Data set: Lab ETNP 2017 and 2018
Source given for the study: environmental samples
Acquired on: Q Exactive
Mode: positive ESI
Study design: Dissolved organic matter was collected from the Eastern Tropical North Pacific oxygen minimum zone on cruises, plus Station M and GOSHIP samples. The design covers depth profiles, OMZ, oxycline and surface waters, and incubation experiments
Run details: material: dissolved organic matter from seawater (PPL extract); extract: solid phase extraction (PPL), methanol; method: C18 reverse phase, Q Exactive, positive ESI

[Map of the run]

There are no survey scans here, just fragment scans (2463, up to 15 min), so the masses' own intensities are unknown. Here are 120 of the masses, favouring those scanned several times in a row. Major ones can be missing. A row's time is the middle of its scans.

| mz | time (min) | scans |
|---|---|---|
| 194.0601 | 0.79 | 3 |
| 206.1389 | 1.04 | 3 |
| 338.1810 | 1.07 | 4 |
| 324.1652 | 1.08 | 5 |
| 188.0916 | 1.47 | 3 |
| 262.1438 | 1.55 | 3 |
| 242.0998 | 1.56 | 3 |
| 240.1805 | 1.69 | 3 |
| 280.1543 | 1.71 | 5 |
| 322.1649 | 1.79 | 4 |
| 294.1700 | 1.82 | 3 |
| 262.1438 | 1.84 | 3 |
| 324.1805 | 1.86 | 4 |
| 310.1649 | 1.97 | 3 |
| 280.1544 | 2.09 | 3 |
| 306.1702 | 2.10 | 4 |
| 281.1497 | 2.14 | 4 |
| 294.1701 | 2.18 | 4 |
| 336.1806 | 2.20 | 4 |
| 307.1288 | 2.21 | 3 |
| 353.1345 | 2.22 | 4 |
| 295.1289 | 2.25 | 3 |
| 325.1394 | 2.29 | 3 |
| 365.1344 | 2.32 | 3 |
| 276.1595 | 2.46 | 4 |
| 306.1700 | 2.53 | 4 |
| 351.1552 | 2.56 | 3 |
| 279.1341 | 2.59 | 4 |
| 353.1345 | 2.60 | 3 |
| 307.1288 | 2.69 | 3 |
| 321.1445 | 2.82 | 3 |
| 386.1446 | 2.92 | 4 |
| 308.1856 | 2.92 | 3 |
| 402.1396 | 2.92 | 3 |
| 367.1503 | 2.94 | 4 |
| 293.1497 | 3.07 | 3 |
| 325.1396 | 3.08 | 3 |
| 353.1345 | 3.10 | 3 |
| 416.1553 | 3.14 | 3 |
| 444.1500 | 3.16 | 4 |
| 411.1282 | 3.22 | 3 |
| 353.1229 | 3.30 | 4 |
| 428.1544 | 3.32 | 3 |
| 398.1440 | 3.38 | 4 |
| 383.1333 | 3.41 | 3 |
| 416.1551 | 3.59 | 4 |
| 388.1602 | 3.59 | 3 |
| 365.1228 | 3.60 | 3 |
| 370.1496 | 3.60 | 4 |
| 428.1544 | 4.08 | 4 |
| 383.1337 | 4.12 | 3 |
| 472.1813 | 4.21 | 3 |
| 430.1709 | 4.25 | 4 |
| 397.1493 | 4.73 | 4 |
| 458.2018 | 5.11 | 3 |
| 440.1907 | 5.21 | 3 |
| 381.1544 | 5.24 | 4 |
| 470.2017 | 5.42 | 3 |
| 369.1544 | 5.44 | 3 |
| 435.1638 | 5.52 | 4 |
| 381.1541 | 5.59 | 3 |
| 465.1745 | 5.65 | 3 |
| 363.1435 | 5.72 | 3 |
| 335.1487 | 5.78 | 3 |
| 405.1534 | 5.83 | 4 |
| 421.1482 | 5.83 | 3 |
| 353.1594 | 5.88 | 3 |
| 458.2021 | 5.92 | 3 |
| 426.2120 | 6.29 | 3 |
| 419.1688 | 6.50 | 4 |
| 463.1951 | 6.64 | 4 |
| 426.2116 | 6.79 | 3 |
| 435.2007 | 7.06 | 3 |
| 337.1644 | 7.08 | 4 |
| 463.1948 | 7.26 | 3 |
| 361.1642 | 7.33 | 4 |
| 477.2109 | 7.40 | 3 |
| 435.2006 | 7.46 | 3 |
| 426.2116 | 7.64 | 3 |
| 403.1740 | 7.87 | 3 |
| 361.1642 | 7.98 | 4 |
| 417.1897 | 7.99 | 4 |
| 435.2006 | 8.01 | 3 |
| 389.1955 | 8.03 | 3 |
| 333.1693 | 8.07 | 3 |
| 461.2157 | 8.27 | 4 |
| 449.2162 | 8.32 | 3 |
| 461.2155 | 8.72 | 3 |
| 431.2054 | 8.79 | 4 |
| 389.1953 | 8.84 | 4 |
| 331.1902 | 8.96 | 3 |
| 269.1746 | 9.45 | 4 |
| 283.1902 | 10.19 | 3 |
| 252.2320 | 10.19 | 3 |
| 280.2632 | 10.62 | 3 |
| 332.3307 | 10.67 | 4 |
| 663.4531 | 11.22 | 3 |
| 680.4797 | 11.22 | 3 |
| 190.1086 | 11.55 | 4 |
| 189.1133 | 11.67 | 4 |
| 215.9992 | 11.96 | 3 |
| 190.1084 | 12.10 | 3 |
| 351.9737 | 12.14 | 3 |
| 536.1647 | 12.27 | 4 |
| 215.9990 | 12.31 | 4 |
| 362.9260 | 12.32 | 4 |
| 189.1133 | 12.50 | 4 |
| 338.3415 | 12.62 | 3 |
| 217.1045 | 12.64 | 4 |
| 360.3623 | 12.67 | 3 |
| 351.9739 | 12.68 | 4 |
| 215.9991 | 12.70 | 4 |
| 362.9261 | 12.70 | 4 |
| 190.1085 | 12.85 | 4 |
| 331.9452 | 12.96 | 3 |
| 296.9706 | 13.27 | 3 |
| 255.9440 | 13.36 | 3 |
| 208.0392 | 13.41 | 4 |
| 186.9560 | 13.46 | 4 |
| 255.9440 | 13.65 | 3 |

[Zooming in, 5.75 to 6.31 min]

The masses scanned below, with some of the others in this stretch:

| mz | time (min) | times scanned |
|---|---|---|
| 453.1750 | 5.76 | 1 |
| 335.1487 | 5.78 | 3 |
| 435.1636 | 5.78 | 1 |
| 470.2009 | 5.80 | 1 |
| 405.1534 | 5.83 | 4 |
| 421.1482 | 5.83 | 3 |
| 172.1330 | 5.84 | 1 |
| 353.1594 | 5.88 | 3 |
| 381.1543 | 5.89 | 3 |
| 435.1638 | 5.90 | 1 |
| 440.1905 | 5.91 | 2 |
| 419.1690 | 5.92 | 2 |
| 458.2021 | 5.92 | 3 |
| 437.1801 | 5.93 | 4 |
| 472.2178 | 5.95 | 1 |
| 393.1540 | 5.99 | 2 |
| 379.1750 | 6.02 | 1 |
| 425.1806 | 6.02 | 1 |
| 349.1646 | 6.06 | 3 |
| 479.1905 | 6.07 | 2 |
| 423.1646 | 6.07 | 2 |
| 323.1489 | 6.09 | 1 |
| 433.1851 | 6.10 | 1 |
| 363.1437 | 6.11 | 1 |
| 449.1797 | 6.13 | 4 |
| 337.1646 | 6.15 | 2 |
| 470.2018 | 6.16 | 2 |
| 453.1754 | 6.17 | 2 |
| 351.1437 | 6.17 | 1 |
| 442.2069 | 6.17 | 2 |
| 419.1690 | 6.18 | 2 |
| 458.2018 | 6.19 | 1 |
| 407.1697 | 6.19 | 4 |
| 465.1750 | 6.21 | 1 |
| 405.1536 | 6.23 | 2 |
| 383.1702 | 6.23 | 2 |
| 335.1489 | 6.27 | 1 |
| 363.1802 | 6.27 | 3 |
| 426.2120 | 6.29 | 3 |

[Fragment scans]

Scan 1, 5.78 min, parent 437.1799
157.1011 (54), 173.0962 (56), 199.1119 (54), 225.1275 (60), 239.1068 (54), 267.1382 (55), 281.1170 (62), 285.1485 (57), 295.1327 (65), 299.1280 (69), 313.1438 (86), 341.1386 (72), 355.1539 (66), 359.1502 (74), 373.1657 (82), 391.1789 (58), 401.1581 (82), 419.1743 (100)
Likely formula C22H28O9 ([M+H]+, ion C22H29O9+).
Assigned peaks:
  157.1011: C12H13+
  173.0962: C12H13O+
  199.1119: C14H15O+
  225.1275: C16H17O+
  239.1068: C16H15O2+
  267.1382: C18H19O2+
  285.1485: C18H21O3+
  295.1327: C19H19O3+
  299.1280: C18H19O4+
  313.1438: C19H21O4+
  341.1386: C20H21O5+
  355.1539: C21H23O5+

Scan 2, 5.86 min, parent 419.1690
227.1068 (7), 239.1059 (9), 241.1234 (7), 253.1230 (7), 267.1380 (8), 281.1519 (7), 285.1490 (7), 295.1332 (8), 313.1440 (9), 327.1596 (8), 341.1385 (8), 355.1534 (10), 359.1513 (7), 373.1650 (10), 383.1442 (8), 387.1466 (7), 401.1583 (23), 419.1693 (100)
Reads as metal adduct ion.

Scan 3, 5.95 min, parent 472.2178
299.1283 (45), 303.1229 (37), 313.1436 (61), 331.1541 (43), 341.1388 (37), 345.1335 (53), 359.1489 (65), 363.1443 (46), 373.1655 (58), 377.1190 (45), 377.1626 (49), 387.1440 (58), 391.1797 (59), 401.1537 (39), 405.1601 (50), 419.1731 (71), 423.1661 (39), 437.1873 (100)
Likely formula C22H30O10 ([M+NH4]+, ion C22H34NO10+).

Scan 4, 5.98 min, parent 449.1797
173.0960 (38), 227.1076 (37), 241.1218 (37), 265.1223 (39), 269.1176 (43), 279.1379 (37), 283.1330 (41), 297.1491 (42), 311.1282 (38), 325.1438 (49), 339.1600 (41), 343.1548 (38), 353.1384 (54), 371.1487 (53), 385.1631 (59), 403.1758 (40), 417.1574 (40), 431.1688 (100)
Best ion formula, uncertain: C23H29O9+.
Assigned peaks:
  173.0960: C12H13O+
  227.1076: C15H15O2+
  241.1218: C16H17O2+
  265.1223: C18H17O2+
  269.1176: C17H17O3+
  279.1379: C19H19O2+
  283.1330: C18H19O3+
  297.1491: C19H21O3+
  311.1282: C19H19O4+
  325.1438: C20H21O4+
  339.1600: C21H23O4+
  343.1548: C20H23O5+
  353.1384: C21H21O5+
  371.1487: C21H23O6+
  403.1758: C22H27O7+
  431.1688: C23H27O8+

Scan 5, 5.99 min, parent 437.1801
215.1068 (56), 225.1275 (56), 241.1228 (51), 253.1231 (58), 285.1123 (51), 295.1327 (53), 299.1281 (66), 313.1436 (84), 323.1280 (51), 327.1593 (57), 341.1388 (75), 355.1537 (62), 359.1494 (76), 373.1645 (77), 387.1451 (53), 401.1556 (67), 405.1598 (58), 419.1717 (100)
Likely formula C22H28O9 ([M+H]+, ion C22H29O9+).
Assigned peaks:
  215.1068: C14H15O2+
  225.1275: C16H17O+
  241.1228: C16H17O2+
  253.1231: C17H17O2+
  285.1123: C17H17O4+
  295.1327: C19H19O3+
  299.1281: C18H19O4+
  313.1436: C19H21O4+
  323.1280: C20H19O4+
  327.1593: C20H23O4+
  341.1388: C20H21O5+
  355.1537: C21H23O5+
  359.1494: C20H23O6+
  373.1645: C21H25O6+

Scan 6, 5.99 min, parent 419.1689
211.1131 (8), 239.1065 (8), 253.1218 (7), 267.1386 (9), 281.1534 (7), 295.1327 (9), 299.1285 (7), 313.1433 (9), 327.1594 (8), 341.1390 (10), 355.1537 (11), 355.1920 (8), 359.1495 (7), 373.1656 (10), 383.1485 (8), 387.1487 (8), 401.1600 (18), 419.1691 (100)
Probably not a sample metabolite as such: calcium adduct ion, CaC16H31N2O8+.

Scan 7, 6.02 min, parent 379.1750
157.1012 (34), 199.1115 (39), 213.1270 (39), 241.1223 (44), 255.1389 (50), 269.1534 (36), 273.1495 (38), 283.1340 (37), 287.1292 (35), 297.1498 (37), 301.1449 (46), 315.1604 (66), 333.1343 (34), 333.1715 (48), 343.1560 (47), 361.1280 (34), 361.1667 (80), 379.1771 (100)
Likely formula C20H26O7 ([M+H]+, ion C20H27O7+).
Assigned peaks:
  157.1012: C12H13+
  199.1115: C14H15O+
  213.1270: C15H17O+
  241.1223: C16H17O2+
  255.1389: C17H19O2+
  269.1534: C18H21O2+
  273.1495: C17H21O3+
  379.1771: C20H27O7+ (precursor)

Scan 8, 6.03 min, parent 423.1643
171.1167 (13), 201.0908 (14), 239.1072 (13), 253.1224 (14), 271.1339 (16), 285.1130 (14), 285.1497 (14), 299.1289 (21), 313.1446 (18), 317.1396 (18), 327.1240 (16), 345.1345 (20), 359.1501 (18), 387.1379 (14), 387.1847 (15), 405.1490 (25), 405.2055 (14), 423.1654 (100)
Likely formula C21H26O9 ([M+H]+, ion C21H27O9+).

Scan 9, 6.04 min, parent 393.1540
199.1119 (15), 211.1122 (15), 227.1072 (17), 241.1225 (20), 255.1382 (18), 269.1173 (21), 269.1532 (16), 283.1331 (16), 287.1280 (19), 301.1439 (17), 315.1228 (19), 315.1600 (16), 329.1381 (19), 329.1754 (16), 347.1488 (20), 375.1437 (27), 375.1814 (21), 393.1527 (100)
Likely formula C20H24O8 ([M+H]+, ion C20H25O8+).
Assigned peaks:
  199.1119: C14H15O+
  211.1122: C15H15O+
  227.1072: C15H15O2+
  241.1225: C16H17O2+
  255.1382: C17H19O2+
  269.1173: C17H17O3+
  269.1532: C18H21O2+
  283.1331: C18H19O3+
  287.1280: C17H19O4+
  301.1439: C18H21O4+
  315.1228: C18H19O5+
  315.1600: C19H23O4+
  329.1381: C19H21O5+
  347.1488: C19H23O6+
  375.1437: C20H23O7+
  393.1527: C20H25O8+ (precursor)

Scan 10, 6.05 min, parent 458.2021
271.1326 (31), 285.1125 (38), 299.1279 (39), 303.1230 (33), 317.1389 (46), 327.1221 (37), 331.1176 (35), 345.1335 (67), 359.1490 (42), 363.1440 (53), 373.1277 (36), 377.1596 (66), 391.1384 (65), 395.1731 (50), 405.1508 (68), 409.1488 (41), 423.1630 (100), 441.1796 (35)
Likely formula C21H28O10 ([M+NH4]+, ion C21H32NO10+).
Assigned peaks:
  299.1279: C18H19O4+
  317.1389: C18H21O5+
  327.1221: C19H19O5+
  331.1176: C18H19O6+
  345.1335: C19H21O6+
  359.1490: C20H23O6+
  363.1440: C19H23O7+
  373.1277: C20H21O7+
  377.1596: C20H25O7+
  391.1384: C20H23O8+
  409.1488: C20H25O9+

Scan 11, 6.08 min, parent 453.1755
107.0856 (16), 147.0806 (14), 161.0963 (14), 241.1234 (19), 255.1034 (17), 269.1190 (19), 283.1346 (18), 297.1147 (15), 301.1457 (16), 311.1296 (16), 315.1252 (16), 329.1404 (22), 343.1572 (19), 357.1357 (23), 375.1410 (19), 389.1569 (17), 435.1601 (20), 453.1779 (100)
Composition C22H29O10+; not identified further. This scan alone may not settle the call.

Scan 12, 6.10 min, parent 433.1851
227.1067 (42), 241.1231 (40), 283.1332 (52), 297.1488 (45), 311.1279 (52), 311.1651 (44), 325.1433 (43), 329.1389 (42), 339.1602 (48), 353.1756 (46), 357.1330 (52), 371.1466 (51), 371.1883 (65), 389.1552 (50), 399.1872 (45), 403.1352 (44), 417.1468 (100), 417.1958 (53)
Likely formula C23H28O8 ([M+H]+, ion C23H29O8+). This scan alone may not settle the call.
Assigned peaks:
  227.1067: C15H15O2+
  241.1231: C16H17O2+
  283.1332: C18H19O3+
  297.1488: C19H21O3+
  311.1279: C19H19O4+
  311.1651: C20H23O3+
  325.1433: C20H21O4+
  329.1389: C19H21O5+
  353.1756: C22H25O4+
  357.1330: C20H21O6+
Candidates for C23H28O8 [M+H]+, with the chance of each:
  Salvinorin A, COC(=O)C1CC(OC(C)=O)C(=O)C2C1(C)CCC1C(=O)OC(c3ccoc3)CC12C 36%
  CC1(C)OC(=O)C=CC2(C)C1CC(=O)C1(C)C2CCC2(C)C(C(=O)O)OC(=O)C3OC321 5%
  none of these 59%

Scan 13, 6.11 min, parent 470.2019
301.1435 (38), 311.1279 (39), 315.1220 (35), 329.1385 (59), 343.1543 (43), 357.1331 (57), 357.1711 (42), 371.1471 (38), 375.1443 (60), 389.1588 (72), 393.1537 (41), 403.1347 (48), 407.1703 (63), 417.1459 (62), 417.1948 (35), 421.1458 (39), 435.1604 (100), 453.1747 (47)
Likely formula C22H28O10 ([M+NH4]+, ion C22H32NO10+).
Assigned peaks:
  301.1435: C18H21O4+
  311.1279: C19H19O4+
  329.1385: C19H21O5+
  343.1543: C20H23O5+
  357.1331: C20H21O6+
  375.1443: C20H23O7+
  389.1588: C21H25O7+
  393.1537: C20H25O8+
  407.1703: C21H27O8+
  453.1747: C22H29O10+

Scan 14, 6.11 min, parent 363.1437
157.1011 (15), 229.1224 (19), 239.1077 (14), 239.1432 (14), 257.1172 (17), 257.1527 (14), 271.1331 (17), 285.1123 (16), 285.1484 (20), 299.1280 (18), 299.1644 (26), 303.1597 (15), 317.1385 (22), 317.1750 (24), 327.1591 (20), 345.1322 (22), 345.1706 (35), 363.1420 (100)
Likely formula C19H22O7 ([M+H]+, ion C19H23O7+).
Assigned peaks:
  157.1011: C12H13+
  229.1224: C15H17O2+
  239.1432: C17H19O+
  257.1172: C16H17O3+
  257.1527: C17H21O2+
  271.1331: C17H19O3+
  285.1123: C17H17O4+
  285.1484: C18H21O3+
  299.1280: C18H19O4+
  317.1385: C18H21O5+
  363.1420: C19H23O7+ (precursor)

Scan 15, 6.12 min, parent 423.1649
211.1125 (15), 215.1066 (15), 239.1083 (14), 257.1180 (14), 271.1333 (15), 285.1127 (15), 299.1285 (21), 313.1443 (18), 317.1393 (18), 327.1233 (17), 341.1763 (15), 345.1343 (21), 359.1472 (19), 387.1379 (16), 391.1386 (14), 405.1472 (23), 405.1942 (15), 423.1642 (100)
Likely formula C21H26O9 ([M+H]+, ion C21H27O9+).
Assigned peaks:
  211.1125: C15H15O+
  215.1066: C14H15O2+
  257.1180: C16H17O3+
  271.1333: C17H19O3+
  285.1127: C17H17O4+
  299.1285: C18H19O4+
  313.1443: C19H21O4+
  317.1393: C18H21O5+
  327.1233: C19H19O5+
  391.1386: C20H23O8+
  423.1642: C21H27O9+ (precursor)

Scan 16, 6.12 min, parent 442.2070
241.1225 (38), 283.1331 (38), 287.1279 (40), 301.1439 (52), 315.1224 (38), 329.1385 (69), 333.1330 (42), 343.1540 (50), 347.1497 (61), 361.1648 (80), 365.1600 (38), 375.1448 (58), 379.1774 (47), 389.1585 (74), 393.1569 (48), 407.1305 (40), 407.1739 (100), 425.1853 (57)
Likely formula C21H28O9 ([M+NH4]+, ion C21H32NO9+).
Assigned peaks:
  241.1225: C16H17O2+
  283.1331: C18H19O3+
  301.1439: C18H21O4+
  315.1224: C18H19O5+
  329.1385: C19H21O5+
  333.1330: C18H21O6+
  343.1540: C20H23O5+
  347.1497: C19H23O6+
  361.1648: C20H25O6+
  365.1600: C19H25O7+
  375.1448: C20H23O7+
  389.1585: C21H25O7+

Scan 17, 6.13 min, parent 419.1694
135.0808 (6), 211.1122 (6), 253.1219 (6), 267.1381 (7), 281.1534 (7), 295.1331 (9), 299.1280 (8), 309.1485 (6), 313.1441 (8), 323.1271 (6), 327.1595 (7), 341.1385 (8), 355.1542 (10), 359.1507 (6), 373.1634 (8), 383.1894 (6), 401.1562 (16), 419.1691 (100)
Composition C22H27O8+; not identified further. This scan alone may not settle the call.
Assigned peaks:
  135.0808: C9H11O+
  211.1122: C15H15O+
  253.1219: C17H17O2+
  267.1381: C18H19O2+
  281.1534: C19H21O2+
  295.1331: C19H19O3+
  299.1280: C18H19O4+
  309.1485: C20H21O3+
  313.1441: C19H21O4+
  323.1271: C20H19O4+
  327.1595: C20H23O4+
  341.1385: C20H21O5+
  355.1542: C21H23O5+
  419.1691: C22H27O8+ (precursor)

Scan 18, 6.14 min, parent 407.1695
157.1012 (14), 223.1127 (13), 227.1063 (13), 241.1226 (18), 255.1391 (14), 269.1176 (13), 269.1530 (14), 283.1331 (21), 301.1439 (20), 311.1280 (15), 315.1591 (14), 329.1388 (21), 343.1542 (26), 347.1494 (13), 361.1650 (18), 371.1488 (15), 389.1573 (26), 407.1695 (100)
Likely formula C21H26O8 ([M+H]+, ion C21H27O8+).
Assigned peaks:
  157.1012: C12H13+
  223.1127: C16H15O+
  227.1063: C15H15O2+
  241.1226: C16H17O2+
  269.1176: C17H17O3+
  269.1530: C18H21O2+
  283.1331: C18H19O3+
  301.1439: C18H21O4+
  311.1280: C19H19O4+
  315.1591: C19H23O4+
  329.1388: C19H21O5+
  343.1542: C20H23O5+
  347.1494: C19H23O6+
  361.1650: C20H25O6+
  371.1488: C21H23O6+
  407.1695: C21H27O8+ (precursor)

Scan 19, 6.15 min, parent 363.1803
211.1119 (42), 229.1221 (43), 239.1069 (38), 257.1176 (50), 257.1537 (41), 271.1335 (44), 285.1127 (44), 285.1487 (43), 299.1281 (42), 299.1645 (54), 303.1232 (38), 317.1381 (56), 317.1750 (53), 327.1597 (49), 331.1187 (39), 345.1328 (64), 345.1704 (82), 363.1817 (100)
Likely formula C20H26O6 ([M+H]+, ion C20H27O6+).
Assigned peaks:
  211.1119: C15H15O+
  229.1221: C15H17O2+
  257.1176: C16H17O3+
  257.1537: C17H21O2+
  271.1335: C17H19O3+
  285.1127: C17H17O4+
  285.1487: C18H21O3+
  299.1281: C18H19O4+
  299.1645: C19H23O3+
  303.1232: C17H19O5+
  317.1381: C18H21O5+
  317.1750: C19H25O4+
  327.1597: C20H23O4+
  345.1704: C20H25O5+
  363.1817: C20H27O6+ (precursor)

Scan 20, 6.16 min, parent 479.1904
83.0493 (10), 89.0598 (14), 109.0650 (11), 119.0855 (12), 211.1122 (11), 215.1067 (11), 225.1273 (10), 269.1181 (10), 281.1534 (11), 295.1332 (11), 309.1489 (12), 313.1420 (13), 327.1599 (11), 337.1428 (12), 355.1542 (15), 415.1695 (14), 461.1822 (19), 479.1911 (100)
Best ion formula, uncertain: C24H31O10+.
Assigned peaks:
  83.0493: C5H7O+
  89.0598: C4H9O2+
  109.0650: C7H9O+
  119.0855: C9H11+
  211.1122: C15H15O+
  215.1067: C14H15O2+
  225.1273: C16H17O+
  269.1181: C17H17O3+
  281.1534: C19H21O2+
  295.1332: C19H19O3+
  309.1489: C20H21O3+
  327.1599: C20H23O4+
  337.1428: C21H21O4+
  355.1542: C21H23O5+
  479.1911: C24H31O10+ (precursor)

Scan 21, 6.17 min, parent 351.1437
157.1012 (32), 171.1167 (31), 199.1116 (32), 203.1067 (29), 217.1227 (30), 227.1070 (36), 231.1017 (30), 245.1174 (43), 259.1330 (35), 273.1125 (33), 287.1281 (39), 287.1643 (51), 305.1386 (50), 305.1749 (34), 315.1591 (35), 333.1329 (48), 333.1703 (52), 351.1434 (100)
Likely formula C18H22O7 ([M+H]+, ion C18H23O7+).
Assigned peaks:
  157.1012: C12H13+
  171.1167: C13H15+
  199.1116: C14H15O+
  203.1067: C13H15O2+
  217.1227: C14H17O2+
  227.1070: C15H15O2+
  231.1017: C14H15O3+
  245.1174: C15H17O3+
  259.1330: C16H19O3+
  273.1125: C16H17O4+
  287.1281: C17H19O4+
  305.1386: C17H21O5+
  333.1329: C18H21O6+
  351.1434: C18H23O7+ (precursor)

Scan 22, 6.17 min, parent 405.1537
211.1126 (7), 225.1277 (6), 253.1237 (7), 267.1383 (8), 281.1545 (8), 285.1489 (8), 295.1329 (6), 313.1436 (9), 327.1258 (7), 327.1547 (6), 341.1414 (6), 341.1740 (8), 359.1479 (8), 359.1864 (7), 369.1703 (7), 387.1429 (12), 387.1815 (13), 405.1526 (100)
Composition C21H25O8+; not identified further. This scan alone may not settle the call.
Assigned peaks:
  211.1126: C15H15O+
  225.1277: C16H17O+
  267.1383: C18H19O2+
  281.1545: C19H21O2+
  285.1489: C18H21O3+
  295.1329: C19H19O3+
  313.1436: C19H21O4+
  359.1479: C20H23O6+
  387.1429: C21H23O7+
  405.1526: C21H25O8+ (precursor)

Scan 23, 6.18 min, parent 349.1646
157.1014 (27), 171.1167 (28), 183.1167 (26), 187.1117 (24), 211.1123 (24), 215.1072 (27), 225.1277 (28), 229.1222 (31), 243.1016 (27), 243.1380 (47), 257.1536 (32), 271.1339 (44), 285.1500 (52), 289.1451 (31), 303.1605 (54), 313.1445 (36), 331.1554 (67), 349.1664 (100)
Likely formula C19H24O6 ([M+H]+, ion C19H25O6+).
Assigned peaks:
  157.1014: C12H13+
  171.1167: C13H15+
  183.1167: C14H15+
  187.1117: C13H15O+
  211.1123: C15H15O+
  215.1072: C14H15O2+
  225.1277: C16H17O+
  229.1222: C15H17O2+
  243.1016: C15H15O3+
  243.1380: C16H19O2+
  257.1536: C17H21O2+
  349.1664: C19H25O6+ (precursor)

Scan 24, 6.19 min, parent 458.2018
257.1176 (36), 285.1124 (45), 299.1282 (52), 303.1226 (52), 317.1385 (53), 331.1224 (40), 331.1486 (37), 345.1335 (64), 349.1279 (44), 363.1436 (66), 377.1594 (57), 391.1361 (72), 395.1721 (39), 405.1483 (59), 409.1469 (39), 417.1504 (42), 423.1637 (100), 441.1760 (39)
Likely formula C21H28O10 ([M+NH4]+, ion C21H32NO10+).
Assigned peaks:
  299.1282: C18H19O4+
  317.1385: C18H21O5+
  345.1335: C19H21O6+
  349.1279: C18H21O7+
  363.1436: C19H23O7+
  377.1594: C20H25O7+
  423.1637: C21H27O9+
  441.1760: C21H29O10+

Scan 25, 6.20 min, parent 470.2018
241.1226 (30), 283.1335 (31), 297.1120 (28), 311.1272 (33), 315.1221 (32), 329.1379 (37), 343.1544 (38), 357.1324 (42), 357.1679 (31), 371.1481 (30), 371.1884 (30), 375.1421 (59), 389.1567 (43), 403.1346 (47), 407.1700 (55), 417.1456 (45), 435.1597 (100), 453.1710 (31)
Likely formula C22H28O10 ([M+NH4]+, ion C22H32NO10+).
Assigned peaks:
  241.1226: C16H17O2+
  311.1272: C19H19O4+
  329.1379: C19H21O5+
  343.1544: C20H23O5+
  357.1324: C20H21O6+
  371.1481: C21H23O6+
  407.1700: C21H27O8+

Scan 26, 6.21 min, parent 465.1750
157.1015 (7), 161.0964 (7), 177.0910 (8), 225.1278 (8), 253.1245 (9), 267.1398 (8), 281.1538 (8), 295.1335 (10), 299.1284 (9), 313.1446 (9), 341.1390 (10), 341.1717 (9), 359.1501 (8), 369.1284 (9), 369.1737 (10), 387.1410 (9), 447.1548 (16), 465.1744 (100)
Best ion formula, uncertain: C23H29O10+. This scan alone may not settle the call.
Assigned peaks:
  157.1015: C12H13+
  161.0964: C11H13O+
  177.0910: C11H13O2+
  225.1278: C16H17O+
  281.1538: C19H21O2+
  295.1335: C19H19O3+
  299.1284: C18H19O4+
  341.1390: C20H21O5+
  465.1744: C23H29O10+ (precursor)

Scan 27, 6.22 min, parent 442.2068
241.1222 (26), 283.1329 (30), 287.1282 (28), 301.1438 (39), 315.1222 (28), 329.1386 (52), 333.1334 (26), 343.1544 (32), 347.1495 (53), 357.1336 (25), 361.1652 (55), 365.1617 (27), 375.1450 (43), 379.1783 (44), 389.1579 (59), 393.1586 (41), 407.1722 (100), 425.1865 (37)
Likely formula C21H28O9 ([M+NH4]+, ion C21H32NO9+).
Assigned peaks:
  241.1222: C16H17O2+
  283.1329: C18H19O3+
  301.1438: C18H21O4+
  315.1222: C18H19O5+
  329.1386: C19H21O5+
  333.1334: C18H21O6+
  343.1544: C20H23O5+
  347.1495: C19H23O6+
  357.1336: C20H21O6+
  361.1652: C20H25O6+

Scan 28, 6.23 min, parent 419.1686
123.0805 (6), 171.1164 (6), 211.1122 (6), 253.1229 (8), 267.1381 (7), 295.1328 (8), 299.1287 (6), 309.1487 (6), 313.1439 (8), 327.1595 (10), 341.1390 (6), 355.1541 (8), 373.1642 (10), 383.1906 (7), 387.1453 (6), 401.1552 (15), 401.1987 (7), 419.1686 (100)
Composition C22H27O8+; not identified further.
Assigned peaks:
  123.0805: C8H11O+
  171.1164: C13H15+
  211.1122: C15H15O+
  253.1229: C17H17O2+
  267.1381: C18H19O2+
  295.1328: C19H19O3+
  299.1287: C18H19O4+
  309.1487: C20H21O3+
  313.1439: C19H21O4+
  327.1595: C20H23O4+
  341.1390: C20H21O5+
  355.1541: C21H23O5+
  373.1642: C21H25O6+
  419.1686: C22H27O8+ (precursor)

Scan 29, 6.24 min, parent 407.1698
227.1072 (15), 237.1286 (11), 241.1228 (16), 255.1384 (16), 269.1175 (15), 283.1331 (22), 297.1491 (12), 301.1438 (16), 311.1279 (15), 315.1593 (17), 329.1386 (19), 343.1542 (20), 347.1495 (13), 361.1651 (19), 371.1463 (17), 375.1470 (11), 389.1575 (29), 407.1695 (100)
Likely formula C21H26O8 ([M+H]+, ion C21H27O8+).
Assigned peaks:
  227.1072: C15H15O2+
  241.1228: C16H17O2+
  255.1384: C17H19O2+
  269.1175: C17H17O3+
  283.1331: C18H19O3+
  297.1491: C19H21O3+
  301.1438: C18H21O4+
  311.1279: C19H19O4+
  315.1593: C19H23O4+
  329.1386: C19H21O5+
  343.1542: C20H23O5+
  347.1495: C19H23O6+
  361.1651: C20H25O6+
  407.1695: C21H27O8+ (precursor)

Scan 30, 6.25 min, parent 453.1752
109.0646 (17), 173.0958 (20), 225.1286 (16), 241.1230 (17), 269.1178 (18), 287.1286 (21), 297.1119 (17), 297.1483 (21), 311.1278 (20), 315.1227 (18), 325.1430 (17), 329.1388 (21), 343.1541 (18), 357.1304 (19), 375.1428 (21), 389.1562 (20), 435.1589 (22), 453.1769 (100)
Appears at about the same time as scan 13, and together they fit one molecule, C22H28O10, as [M+NH4]+ there and [M+H]+ here. The ion is then C22H29O10+.
Assigned peaks:
  109.0646: C7H9O+
  173.0958: C12H13O+
  241.1230: C16H17O2+
  269.1178: C17H17O3+
  287.1286: C17H19O4+
  297.1483: C19H21O3+
  311.1278: C19H19O4+
  315.1227: C18H19O5+
  325.1430: C20H21O4+
  329.1388: C19H21O5+
  343.1541: C20H23O5+
  375.1428: C20H23O7+
  453.1769: C22H29O10+ (precursor)

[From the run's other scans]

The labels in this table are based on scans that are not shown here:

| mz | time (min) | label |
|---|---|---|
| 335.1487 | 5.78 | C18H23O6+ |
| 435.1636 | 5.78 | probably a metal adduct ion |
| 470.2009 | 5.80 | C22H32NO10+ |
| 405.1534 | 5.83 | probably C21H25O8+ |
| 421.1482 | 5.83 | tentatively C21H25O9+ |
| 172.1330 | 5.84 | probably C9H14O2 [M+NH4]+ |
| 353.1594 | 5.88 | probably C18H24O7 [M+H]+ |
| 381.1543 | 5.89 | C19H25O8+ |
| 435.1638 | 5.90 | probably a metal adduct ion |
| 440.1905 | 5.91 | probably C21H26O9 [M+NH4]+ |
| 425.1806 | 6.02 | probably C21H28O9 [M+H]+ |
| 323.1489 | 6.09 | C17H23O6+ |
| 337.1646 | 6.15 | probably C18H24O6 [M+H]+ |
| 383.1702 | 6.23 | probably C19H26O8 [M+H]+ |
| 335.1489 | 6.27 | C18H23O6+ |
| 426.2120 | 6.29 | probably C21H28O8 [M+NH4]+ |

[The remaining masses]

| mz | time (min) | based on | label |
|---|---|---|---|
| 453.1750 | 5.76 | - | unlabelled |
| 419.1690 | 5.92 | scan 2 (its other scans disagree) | probably a metal adduct ion |
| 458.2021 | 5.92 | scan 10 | probably C21H28O10 [M+NH4]+ |
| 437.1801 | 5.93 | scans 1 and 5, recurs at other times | probably C22H28O9 [M+H]+ (perhaps background, or a peak's tail) |
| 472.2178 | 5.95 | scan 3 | probably C22H30O10 [M+NH4]+ |
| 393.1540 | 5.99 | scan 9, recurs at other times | probably C20H24O8 [M+H]+ (perhaps background, or a peak's tail) |
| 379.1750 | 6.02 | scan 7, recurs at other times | probably C20H26O7 [M+H]+ (perhaps background, or a peak's tail) |
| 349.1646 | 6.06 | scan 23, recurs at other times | probably C19H24O6 [M+H]+ (perhaps background, or a peak's tail) |
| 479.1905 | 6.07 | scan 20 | tentatively C24H31O10+ |
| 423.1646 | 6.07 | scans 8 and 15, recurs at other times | probably C21H26O9 [M+H]+ (perhaps background, or a peak's tail) |
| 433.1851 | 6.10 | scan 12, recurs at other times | probably C23H28O8 [M+H]+ (perhaps background, or a peak's tail) |
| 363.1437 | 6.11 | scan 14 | probably C19H22O7 [M+H]+ |
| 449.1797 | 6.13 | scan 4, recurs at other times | tentatively C23H29O9+ (perhaps background, or a peak's tail) |
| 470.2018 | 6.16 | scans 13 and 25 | probably C22H28O10 [M+NH4]+ |
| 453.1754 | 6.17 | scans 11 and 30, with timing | probably [M+H]+ of the molecule that gives 470.2018 (C22H28O10) |
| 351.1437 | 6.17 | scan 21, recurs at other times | probably C18H22O7 [M+H]+ (perhaps background, or a peak's tail) |
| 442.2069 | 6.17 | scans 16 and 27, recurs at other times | probably C21H28O9 [M+NH4]+ (perhaps background, or a peak's tail) |
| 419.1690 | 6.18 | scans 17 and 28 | probably C22H27O8+ |
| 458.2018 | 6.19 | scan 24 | probably C21H28O10 [M+NH4]+ |
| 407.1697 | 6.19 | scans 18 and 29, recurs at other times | probably C21H26O8 [M+H]+ (perhaps background, or a peak's tail) |
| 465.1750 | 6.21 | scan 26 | tentatively C23H29O10+ |
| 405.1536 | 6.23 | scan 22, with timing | probably C21H25O8+, though it may just be [M+Na]+ of the molecule that gives 383.1702 (C19H26O8) |
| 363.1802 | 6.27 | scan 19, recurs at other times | probably C20H26O6 [M+H]+ (perhaps background, or a peak's tail) |

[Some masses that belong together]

- At 6.16 min, 2 masses probably come from one molecule, C22H28O10: 470.2018 [M+NH4]+ and 453.1754 [M+H]+.